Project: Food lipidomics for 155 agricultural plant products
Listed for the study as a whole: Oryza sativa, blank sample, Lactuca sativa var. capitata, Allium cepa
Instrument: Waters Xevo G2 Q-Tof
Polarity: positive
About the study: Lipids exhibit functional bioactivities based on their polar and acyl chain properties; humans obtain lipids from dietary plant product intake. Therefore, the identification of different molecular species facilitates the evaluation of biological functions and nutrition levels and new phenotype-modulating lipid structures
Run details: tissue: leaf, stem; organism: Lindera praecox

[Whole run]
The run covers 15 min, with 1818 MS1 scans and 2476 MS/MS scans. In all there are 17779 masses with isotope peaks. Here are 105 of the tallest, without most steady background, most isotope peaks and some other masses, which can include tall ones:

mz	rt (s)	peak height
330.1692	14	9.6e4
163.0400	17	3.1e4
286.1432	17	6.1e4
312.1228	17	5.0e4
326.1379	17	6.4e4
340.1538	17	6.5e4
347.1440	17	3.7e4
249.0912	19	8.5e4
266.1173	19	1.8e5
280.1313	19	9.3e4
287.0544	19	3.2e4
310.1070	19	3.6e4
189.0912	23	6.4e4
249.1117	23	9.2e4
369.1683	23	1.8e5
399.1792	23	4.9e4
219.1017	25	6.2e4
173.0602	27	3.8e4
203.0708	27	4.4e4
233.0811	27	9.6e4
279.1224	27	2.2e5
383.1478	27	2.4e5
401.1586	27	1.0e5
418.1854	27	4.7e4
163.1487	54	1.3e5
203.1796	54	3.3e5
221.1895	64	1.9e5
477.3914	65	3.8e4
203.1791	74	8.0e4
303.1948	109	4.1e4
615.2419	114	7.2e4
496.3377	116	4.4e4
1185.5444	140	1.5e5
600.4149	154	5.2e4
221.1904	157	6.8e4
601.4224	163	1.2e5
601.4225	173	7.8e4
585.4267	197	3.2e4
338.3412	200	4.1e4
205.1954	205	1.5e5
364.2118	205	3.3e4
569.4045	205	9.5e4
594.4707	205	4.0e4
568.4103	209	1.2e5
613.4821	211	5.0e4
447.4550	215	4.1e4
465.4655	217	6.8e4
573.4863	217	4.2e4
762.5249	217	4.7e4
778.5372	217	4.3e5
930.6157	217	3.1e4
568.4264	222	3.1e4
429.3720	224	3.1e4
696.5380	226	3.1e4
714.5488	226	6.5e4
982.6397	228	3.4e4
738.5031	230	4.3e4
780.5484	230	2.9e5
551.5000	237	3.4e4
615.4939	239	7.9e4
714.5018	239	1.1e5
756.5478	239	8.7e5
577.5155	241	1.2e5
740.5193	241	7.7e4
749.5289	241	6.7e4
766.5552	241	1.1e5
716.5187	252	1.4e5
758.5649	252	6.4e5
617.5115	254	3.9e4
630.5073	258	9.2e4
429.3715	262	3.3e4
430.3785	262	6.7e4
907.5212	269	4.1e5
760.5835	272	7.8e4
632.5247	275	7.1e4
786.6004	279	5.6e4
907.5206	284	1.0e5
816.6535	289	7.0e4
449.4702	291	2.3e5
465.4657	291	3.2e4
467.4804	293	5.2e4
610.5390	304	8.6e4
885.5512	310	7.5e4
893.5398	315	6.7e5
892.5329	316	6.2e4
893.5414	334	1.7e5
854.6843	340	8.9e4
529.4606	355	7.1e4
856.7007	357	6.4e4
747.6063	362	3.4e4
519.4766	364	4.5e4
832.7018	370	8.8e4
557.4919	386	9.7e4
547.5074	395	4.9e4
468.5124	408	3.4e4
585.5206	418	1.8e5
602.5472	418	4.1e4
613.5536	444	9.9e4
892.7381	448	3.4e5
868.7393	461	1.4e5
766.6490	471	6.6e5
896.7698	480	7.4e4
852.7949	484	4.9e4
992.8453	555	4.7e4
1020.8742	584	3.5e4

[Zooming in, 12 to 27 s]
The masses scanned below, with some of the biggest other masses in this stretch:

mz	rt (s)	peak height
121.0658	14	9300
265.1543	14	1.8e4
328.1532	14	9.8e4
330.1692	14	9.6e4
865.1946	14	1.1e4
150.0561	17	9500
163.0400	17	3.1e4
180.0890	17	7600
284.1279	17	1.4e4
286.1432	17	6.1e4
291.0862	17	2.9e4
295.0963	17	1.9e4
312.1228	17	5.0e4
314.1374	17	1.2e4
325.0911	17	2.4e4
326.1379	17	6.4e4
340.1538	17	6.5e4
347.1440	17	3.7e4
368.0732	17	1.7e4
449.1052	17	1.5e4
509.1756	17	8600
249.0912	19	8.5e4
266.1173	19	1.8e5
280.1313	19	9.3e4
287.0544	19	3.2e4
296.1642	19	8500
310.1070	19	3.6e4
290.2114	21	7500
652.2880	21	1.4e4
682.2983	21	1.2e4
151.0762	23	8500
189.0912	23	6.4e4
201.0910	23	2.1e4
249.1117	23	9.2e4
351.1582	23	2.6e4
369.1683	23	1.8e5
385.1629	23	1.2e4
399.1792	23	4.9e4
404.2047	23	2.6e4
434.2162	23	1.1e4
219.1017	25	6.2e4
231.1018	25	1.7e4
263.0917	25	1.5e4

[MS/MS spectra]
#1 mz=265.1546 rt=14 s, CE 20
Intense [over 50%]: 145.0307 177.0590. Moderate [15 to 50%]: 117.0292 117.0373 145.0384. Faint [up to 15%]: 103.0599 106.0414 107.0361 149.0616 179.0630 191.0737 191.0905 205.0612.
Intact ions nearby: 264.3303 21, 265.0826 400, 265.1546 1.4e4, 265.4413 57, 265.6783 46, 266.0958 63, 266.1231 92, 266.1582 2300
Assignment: Best ion formula, uncertain: C14H21N2O3+. The call may need more than this one scan. Some main peaks are unassigned, so the spectrum may be mixed.

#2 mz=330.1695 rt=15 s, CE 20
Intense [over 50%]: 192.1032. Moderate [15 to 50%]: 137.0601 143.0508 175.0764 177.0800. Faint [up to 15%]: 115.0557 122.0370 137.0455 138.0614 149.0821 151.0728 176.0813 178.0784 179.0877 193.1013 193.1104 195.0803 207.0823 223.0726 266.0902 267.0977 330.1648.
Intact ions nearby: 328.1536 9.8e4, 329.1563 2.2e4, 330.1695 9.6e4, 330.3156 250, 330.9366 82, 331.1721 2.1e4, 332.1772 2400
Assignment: Best ion formula, uncertain: C19H24NO4+. The call may need more than this one scan.

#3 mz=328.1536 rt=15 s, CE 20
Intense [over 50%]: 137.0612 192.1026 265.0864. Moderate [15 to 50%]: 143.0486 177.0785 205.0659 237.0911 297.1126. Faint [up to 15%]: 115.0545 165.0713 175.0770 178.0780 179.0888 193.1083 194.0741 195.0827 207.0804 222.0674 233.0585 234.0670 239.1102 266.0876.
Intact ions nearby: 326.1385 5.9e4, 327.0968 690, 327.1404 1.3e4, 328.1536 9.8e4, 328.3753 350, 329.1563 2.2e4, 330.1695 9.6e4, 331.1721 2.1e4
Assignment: Assigned product ions: 265.0864 C17H13O3+, 192.1026 C11H14NO2+. Ion C19H22NO4+, likely [M+H]+ of C19H21NO4; structure open. Confidence 0.92.
Candidates for C19H21NO4 [M+H]+, with the chance of each: COc1cc2c(cc1O)C(Cc1ccc3c(c1)OCO3)N(C)CC2 7%; COc1cc2c(cc1O)CCN(C)C2Cc1ccc2c(c1)OCO2 (in silico) 3%; none of these 90%

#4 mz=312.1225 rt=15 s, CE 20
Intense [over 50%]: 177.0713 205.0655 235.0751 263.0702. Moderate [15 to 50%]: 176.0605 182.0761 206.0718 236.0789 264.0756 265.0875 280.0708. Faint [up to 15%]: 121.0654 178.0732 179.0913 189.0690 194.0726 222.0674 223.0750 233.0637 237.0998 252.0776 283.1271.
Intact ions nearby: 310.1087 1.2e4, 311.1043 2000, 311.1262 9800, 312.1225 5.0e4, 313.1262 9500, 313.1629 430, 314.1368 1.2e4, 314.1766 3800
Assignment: Fragments: 263.0702 C17H11O3+, 235.0751 C16H11O2+, 205.0655 C15H9O+. Ion C18H18NO4+, likely [M+H]+ of C18H17NO4; structure open. Confidence 1.00.
Candidates for C18H17NO4 [M+H]+, with the chance of each: R-(-)-actinodaphnine, COc1cc2c(cc1O)CC1NCCc3cc4c(c-2c31)OCO4 20%; COc1cc2c(cc1O)CC1CNCc3cc4c(c-2c31)OCO4 5%; Launobine, COc1ccc2c(c1O)-c1c3c(cc4c1C(C2)NCC4)OCO3 3%; none of these 72%

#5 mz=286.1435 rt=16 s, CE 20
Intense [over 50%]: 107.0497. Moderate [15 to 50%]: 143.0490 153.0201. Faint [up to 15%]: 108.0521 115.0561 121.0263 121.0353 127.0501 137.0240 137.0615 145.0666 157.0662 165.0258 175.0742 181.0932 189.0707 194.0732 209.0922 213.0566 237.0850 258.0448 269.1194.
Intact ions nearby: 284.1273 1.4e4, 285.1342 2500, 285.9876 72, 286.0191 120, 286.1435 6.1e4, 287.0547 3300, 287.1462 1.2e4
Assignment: Fragment formulas: 175.0742 C11H11O2+, 143.0490 C10H7O+, 137.0240 C7H5O3+, 107.0497 C7H7O+. Tentatively Coclaurine, COc1cc2c(cc1O)C(Cc1ccc(O)cc1)NCC2 or a related isomer (C17H19NO3, [M+H]+). Confidence 0.68. Class: Isoquinolines and derivatives.
Candidates for C17H19NO3 [M+H]+, with the chance of each: Coclaurine, COc1cc2c(cc1O)C(Cc1ccc(O)cc1)NCC2 36%; COc1cc2c(cc1O)CCNC2Cc1ccc(O)cc1 30%; COc1cc2c(cc1O)C(Cc1cccc(O)c1)NCC2 4%; COc1c(O)ccc2c1C(Cc1ccc(O)cc1)NCC2 3%; none of these 27%

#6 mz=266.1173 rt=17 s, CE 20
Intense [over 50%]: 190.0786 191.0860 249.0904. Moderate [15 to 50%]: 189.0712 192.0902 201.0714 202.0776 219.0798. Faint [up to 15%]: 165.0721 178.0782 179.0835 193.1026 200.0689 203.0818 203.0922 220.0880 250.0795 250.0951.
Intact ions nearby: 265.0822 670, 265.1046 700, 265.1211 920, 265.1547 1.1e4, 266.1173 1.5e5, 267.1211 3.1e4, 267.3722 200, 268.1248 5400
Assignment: Peaks explained: 249.0904 C17H13O2+, 191.0860 C15H11+, 189.0712 C15H9+. [M+H]+ of C17H15NO2. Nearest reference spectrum Anonaine, c12c3c(cc4c1C(Cc1ccccc1-2)NCC4)OCO3; the fit is partial, so an isomer is as likely. Class: Aporphines.

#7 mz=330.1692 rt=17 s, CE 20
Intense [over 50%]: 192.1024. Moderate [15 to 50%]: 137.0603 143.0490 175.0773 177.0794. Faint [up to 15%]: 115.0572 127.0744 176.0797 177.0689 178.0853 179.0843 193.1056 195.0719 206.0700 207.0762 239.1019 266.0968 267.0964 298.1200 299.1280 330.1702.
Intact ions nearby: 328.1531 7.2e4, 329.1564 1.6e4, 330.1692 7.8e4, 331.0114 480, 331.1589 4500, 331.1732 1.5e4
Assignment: Fragments: 192.1024 C11H14NO2+, 137.0603 C8H9O2+. C19H23NO4, [M+H]+: Reticuline or an isomer (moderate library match). COc1ccc(CC2c3cc(O)c(OC)cc3CCN2C)cc1O. (Organoheterocyclic compounds / Isoquinolines and derivatives)

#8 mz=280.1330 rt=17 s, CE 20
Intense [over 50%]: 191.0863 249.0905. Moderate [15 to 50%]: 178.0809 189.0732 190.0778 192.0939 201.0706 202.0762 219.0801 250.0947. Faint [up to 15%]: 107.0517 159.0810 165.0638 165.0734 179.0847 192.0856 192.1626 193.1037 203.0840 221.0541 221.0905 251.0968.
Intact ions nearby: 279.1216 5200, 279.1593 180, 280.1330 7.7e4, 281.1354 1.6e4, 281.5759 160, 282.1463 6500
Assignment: Neutral losses: CH5N (methylamine) to 249.0905. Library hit: Remerine; C18H17NO2; [M+H]+; CN1CCc2cc3c(c4c2C1Cc1ccccc1-4)OCO3. Belongs to Alkaloids and derivatives > Aporphines.

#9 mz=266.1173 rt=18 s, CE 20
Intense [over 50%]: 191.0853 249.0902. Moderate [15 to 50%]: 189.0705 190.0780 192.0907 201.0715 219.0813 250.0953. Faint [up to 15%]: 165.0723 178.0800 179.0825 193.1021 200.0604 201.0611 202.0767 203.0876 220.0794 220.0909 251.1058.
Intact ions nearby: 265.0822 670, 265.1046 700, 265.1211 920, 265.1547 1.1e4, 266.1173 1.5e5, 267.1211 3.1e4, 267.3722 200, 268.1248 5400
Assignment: Formula C17H15NO2, ion [M+H]+. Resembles Anonaine (C12Cc3ccccc3-c3c4c(cc(c31)CCN2)OCO4) but not peak for peak; possibly an isomer. (Alkaloids and derivatives > Aporphines)

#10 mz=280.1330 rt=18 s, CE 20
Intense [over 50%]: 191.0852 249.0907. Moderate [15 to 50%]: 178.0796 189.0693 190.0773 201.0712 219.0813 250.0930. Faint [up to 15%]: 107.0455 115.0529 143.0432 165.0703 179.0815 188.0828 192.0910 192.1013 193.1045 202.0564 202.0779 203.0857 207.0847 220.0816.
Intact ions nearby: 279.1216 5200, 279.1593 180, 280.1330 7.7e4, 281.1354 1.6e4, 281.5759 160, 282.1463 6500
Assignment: Fragment formulas: 249.0907 C17H13O2+, 219.0813 C16H11O+, 191.0852 C15H11+. Level 2: Remerine | C18H17NO2 | [M+H]+ | c12ccccc1CC1c3c(cc4c(c3-2)OCO4)CCN1C. Class: Alkaloids and derivatives > Aporphines.

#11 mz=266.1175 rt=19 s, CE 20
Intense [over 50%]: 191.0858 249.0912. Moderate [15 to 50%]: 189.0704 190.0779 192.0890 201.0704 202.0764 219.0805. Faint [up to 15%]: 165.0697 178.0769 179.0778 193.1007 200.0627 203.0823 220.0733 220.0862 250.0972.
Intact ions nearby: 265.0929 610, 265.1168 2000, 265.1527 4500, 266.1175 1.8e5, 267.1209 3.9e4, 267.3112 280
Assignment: Neutral losses: H3N (ammonia) to 249.0912. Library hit: Anonaine; C17H15NO2; [M+H]+; c1ccc2c(c1)CC1NCCc3cc4c(c-2c31)OCO4. Class: Aporphines.

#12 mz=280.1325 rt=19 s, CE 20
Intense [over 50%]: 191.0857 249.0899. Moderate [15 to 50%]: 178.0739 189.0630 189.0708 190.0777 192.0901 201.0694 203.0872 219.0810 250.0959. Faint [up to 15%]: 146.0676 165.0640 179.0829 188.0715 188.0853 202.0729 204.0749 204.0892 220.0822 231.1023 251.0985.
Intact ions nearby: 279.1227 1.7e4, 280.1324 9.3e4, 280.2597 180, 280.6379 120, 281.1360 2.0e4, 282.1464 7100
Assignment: Losses: CH5N (methylamine) to 249.0899. Putatively Remerine (C18H17NO2, [M+H]+): CN1CCc2cc3c(c4c2C1Cc1ccccc1-4)OCO3. Compound class: Alkaloids and derivatives / Aporphines.

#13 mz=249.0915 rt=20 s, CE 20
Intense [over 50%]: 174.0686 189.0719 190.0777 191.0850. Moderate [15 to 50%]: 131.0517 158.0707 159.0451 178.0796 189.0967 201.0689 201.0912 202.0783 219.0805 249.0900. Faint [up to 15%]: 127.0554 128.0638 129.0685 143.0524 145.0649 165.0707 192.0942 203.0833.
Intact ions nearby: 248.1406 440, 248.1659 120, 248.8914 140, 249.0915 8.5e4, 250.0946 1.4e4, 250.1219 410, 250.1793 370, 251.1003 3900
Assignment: Elutes with scan 8, which has this ion among its fragments, so it may be a piece formed before the scan. Without that clue: Mass differences fit CH2O to 219.0805. By mass alone: 158.0707 C9H8N3+.

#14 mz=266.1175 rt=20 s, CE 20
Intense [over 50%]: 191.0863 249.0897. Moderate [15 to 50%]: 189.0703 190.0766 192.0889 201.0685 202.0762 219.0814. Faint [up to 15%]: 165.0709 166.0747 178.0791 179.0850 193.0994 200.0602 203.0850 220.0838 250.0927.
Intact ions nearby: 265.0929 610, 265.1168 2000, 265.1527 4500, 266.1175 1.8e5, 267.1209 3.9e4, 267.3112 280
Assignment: Losses: H3N (ammonia) to 249.0897. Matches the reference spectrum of Anonaine. Formula C17H15NO2, ion [M+H]+, structure c12c3cc4c(c1-c1ccccc1CC2NCC3)OCO4. Class: Alkaloids and derivatives > Aporphines.

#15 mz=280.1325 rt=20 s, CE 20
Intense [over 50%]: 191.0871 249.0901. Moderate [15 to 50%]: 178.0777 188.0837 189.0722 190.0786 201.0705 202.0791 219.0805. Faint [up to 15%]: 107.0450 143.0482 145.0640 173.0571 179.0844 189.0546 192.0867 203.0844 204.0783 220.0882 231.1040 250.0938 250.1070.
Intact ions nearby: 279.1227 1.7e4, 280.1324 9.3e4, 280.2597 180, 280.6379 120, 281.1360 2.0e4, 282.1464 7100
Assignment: Fragments: 249.0901 C17H13O2+, 219.0805 C16H11O+, 201.0705 C16H9+, 179.0844 C14H11+, 145.0640 C10H9O+, 143.0482 C10H7O+. Composition C18H18NO2+; not identified further. Confidence 1.00.

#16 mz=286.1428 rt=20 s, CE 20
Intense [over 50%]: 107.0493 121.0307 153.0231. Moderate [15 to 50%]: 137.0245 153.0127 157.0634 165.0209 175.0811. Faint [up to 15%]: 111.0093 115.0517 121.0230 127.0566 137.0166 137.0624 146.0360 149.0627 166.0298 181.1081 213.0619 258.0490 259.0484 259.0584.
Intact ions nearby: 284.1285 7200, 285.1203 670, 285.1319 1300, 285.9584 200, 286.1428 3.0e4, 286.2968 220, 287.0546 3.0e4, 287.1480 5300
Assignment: Best ion formula, uncertain: C17H20NO3+. Some main peaks are unassigned, so the spectrum may be mixed.

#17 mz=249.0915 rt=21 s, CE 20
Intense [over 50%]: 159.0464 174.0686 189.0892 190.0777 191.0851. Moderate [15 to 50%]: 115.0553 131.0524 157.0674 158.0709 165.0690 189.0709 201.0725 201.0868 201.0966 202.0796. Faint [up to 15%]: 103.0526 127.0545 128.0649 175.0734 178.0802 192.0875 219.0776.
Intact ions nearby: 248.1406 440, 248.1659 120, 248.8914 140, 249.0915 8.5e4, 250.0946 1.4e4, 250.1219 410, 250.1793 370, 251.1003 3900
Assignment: Comes out with scan 8, whose fragments include this mass, so it may be a piece broken off in the ion source. Without that clue: Mass differences fit C2H4O2 to 189.0709. By mass alone: 158.0709 C9H8N3+, 127.0545 C10H7+, 115.0553 C9H7+.

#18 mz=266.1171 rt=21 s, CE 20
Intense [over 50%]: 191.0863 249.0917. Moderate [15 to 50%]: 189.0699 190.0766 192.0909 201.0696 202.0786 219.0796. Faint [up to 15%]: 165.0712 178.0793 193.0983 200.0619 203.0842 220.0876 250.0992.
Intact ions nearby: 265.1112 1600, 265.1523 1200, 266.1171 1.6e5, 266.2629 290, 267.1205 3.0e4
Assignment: Assigned product ions: 249.0917 C17H13O2+, 201.0696 C16H9+, 191.0863 C15H11+, 189.0699 C15H9+. Anonaine, C17H15NO2, [M+H]+, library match (level 2). SMILES c1ccc2c(c1)CC1NCCc3cc4c(c-2c31)OCO4 Regioisomers cannot be ruled out by MS2. Belongs to Aporphines.

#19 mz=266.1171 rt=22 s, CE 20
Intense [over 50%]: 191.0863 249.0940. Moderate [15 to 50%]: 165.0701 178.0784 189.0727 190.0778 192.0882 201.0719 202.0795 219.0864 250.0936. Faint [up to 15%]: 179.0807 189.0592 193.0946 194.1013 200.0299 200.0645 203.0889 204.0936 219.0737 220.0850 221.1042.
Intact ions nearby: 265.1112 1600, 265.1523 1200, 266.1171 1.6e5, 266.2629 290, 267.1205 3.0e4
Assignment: Mass differences fit C2H5NO2 to 191.0863. Best ion formula, uncertain: C17H16NO2+. The call may need more than this one scan.

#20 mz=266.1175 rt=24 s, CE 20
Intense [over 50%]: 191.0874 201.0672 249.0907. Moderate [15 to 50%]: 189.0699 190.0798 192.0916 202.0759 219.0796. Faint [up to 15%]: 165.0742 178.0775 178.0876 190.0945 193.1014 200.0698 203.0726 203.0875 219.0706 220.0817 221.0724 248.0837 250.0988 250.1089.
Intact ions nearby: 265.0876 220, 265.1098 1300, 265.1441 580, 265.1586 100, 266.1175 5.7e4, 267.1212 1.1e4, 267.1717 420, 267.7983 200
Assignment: Mass differences fit NH3 to 249.0907. Best ion formula, uncertain: C17H16NO2+. The call may need more than this one scan.

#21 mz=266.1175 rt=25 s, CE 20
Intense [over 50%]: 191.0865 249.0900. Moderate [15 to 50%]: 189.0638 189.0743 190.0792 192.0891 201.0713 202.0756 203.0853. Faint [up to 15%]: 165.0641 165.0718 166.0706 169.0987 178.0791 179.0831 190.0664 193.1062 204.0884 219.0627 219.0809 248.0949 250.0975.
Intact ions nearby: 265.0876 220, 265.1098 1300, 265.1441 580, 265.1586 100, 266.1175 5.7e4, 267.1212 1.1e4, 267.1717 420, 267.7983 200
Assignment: Mass differences fit NH3 to 249.0900, C2H5NO2 to 191.0865. Best ion formula, uncertain: C17H16NO2+. The call may need more than this one scan. Confidence 0.64.

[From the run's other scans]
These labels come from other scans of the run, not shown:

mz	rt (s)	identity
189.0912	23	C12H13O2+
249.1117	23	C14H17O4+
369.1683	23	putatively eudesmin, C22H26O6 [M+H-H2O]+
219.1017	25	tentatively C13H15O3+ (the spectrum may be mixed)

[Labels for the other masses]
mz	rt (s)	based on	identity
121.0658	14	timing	probably an in-source fragment of the molecule that gives 312.1228 (C18H17NO4)
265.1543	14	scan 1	tentatively C14H21N2O3+ (the spectrum may be mixed)
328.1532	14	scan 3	probably C19H21NO4 [M+H]+
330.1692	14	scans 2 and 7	tentatively Reticuline or an isomer, C19H23NO4 [M+H]+
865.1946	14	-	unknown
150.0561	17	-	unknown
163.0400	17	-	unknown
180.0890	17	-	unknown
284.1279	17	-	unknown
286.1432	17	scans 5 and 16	tentatively Coclaurine or an isomer, C17H19NO3 [M+H]+
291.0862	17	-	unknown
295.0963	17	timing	probably [M+H-NH3]+ of the molecule that gives 312.1228 (C18H17NO4)
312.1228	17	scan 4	probably C18H17NO4 [M+H]+
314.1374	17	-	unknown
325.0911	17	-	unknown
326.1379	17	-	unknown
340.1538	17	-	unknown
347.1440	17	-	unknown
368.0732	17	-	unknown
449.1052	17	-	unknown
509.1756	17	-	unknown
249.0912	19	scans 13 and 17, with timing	probably [M+H-NH3]+ of the molecule that gives 266.1173 (putatively Anonaine)
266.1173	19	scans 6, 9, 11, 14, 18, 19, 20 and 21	putatively Anonaine, C17H15NO2 [M+H]+
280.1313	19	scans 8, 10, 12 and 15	putatively Remerine, C18H17NO2 [M+H]+
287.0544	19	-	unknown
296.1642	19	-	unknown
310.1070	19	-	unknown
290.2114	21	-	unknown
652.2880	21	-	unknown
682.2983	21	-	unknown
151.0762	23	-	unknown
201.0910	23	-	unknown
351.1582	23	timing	probably [M+H-2H2O]+ of the molecule that gives 369.1683 (putatively eudesmin)
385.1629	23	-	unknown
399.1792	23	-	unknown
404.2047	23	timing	probably [M+NH4]+ of the molecule that gives 369.1683 (putatively eudesmin)
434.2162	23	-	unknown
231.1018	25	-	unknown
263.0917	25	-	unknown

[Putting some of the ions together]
- At 17 s, 3 masses probably come from one molecule, C18H17NO4: 312.1228 [M+H]+, 295.0963 [M+H-NH3]+ and 121.0658 fragment.
- At 19 s, 2 masses probably come from one molecule, putatively Anonaine (C17H15NO2): 266.1173 [M+H]+ and 249.0912 [M+H-NH3]+.
- At 23 s, 3 masses probably come from one molecule, putatively eudesmin (C22H26O6): 369.1683 [M+H-H2O]+, 404.2047 [M+NH4]+ and 351.1582 [M+H-2H2O]+.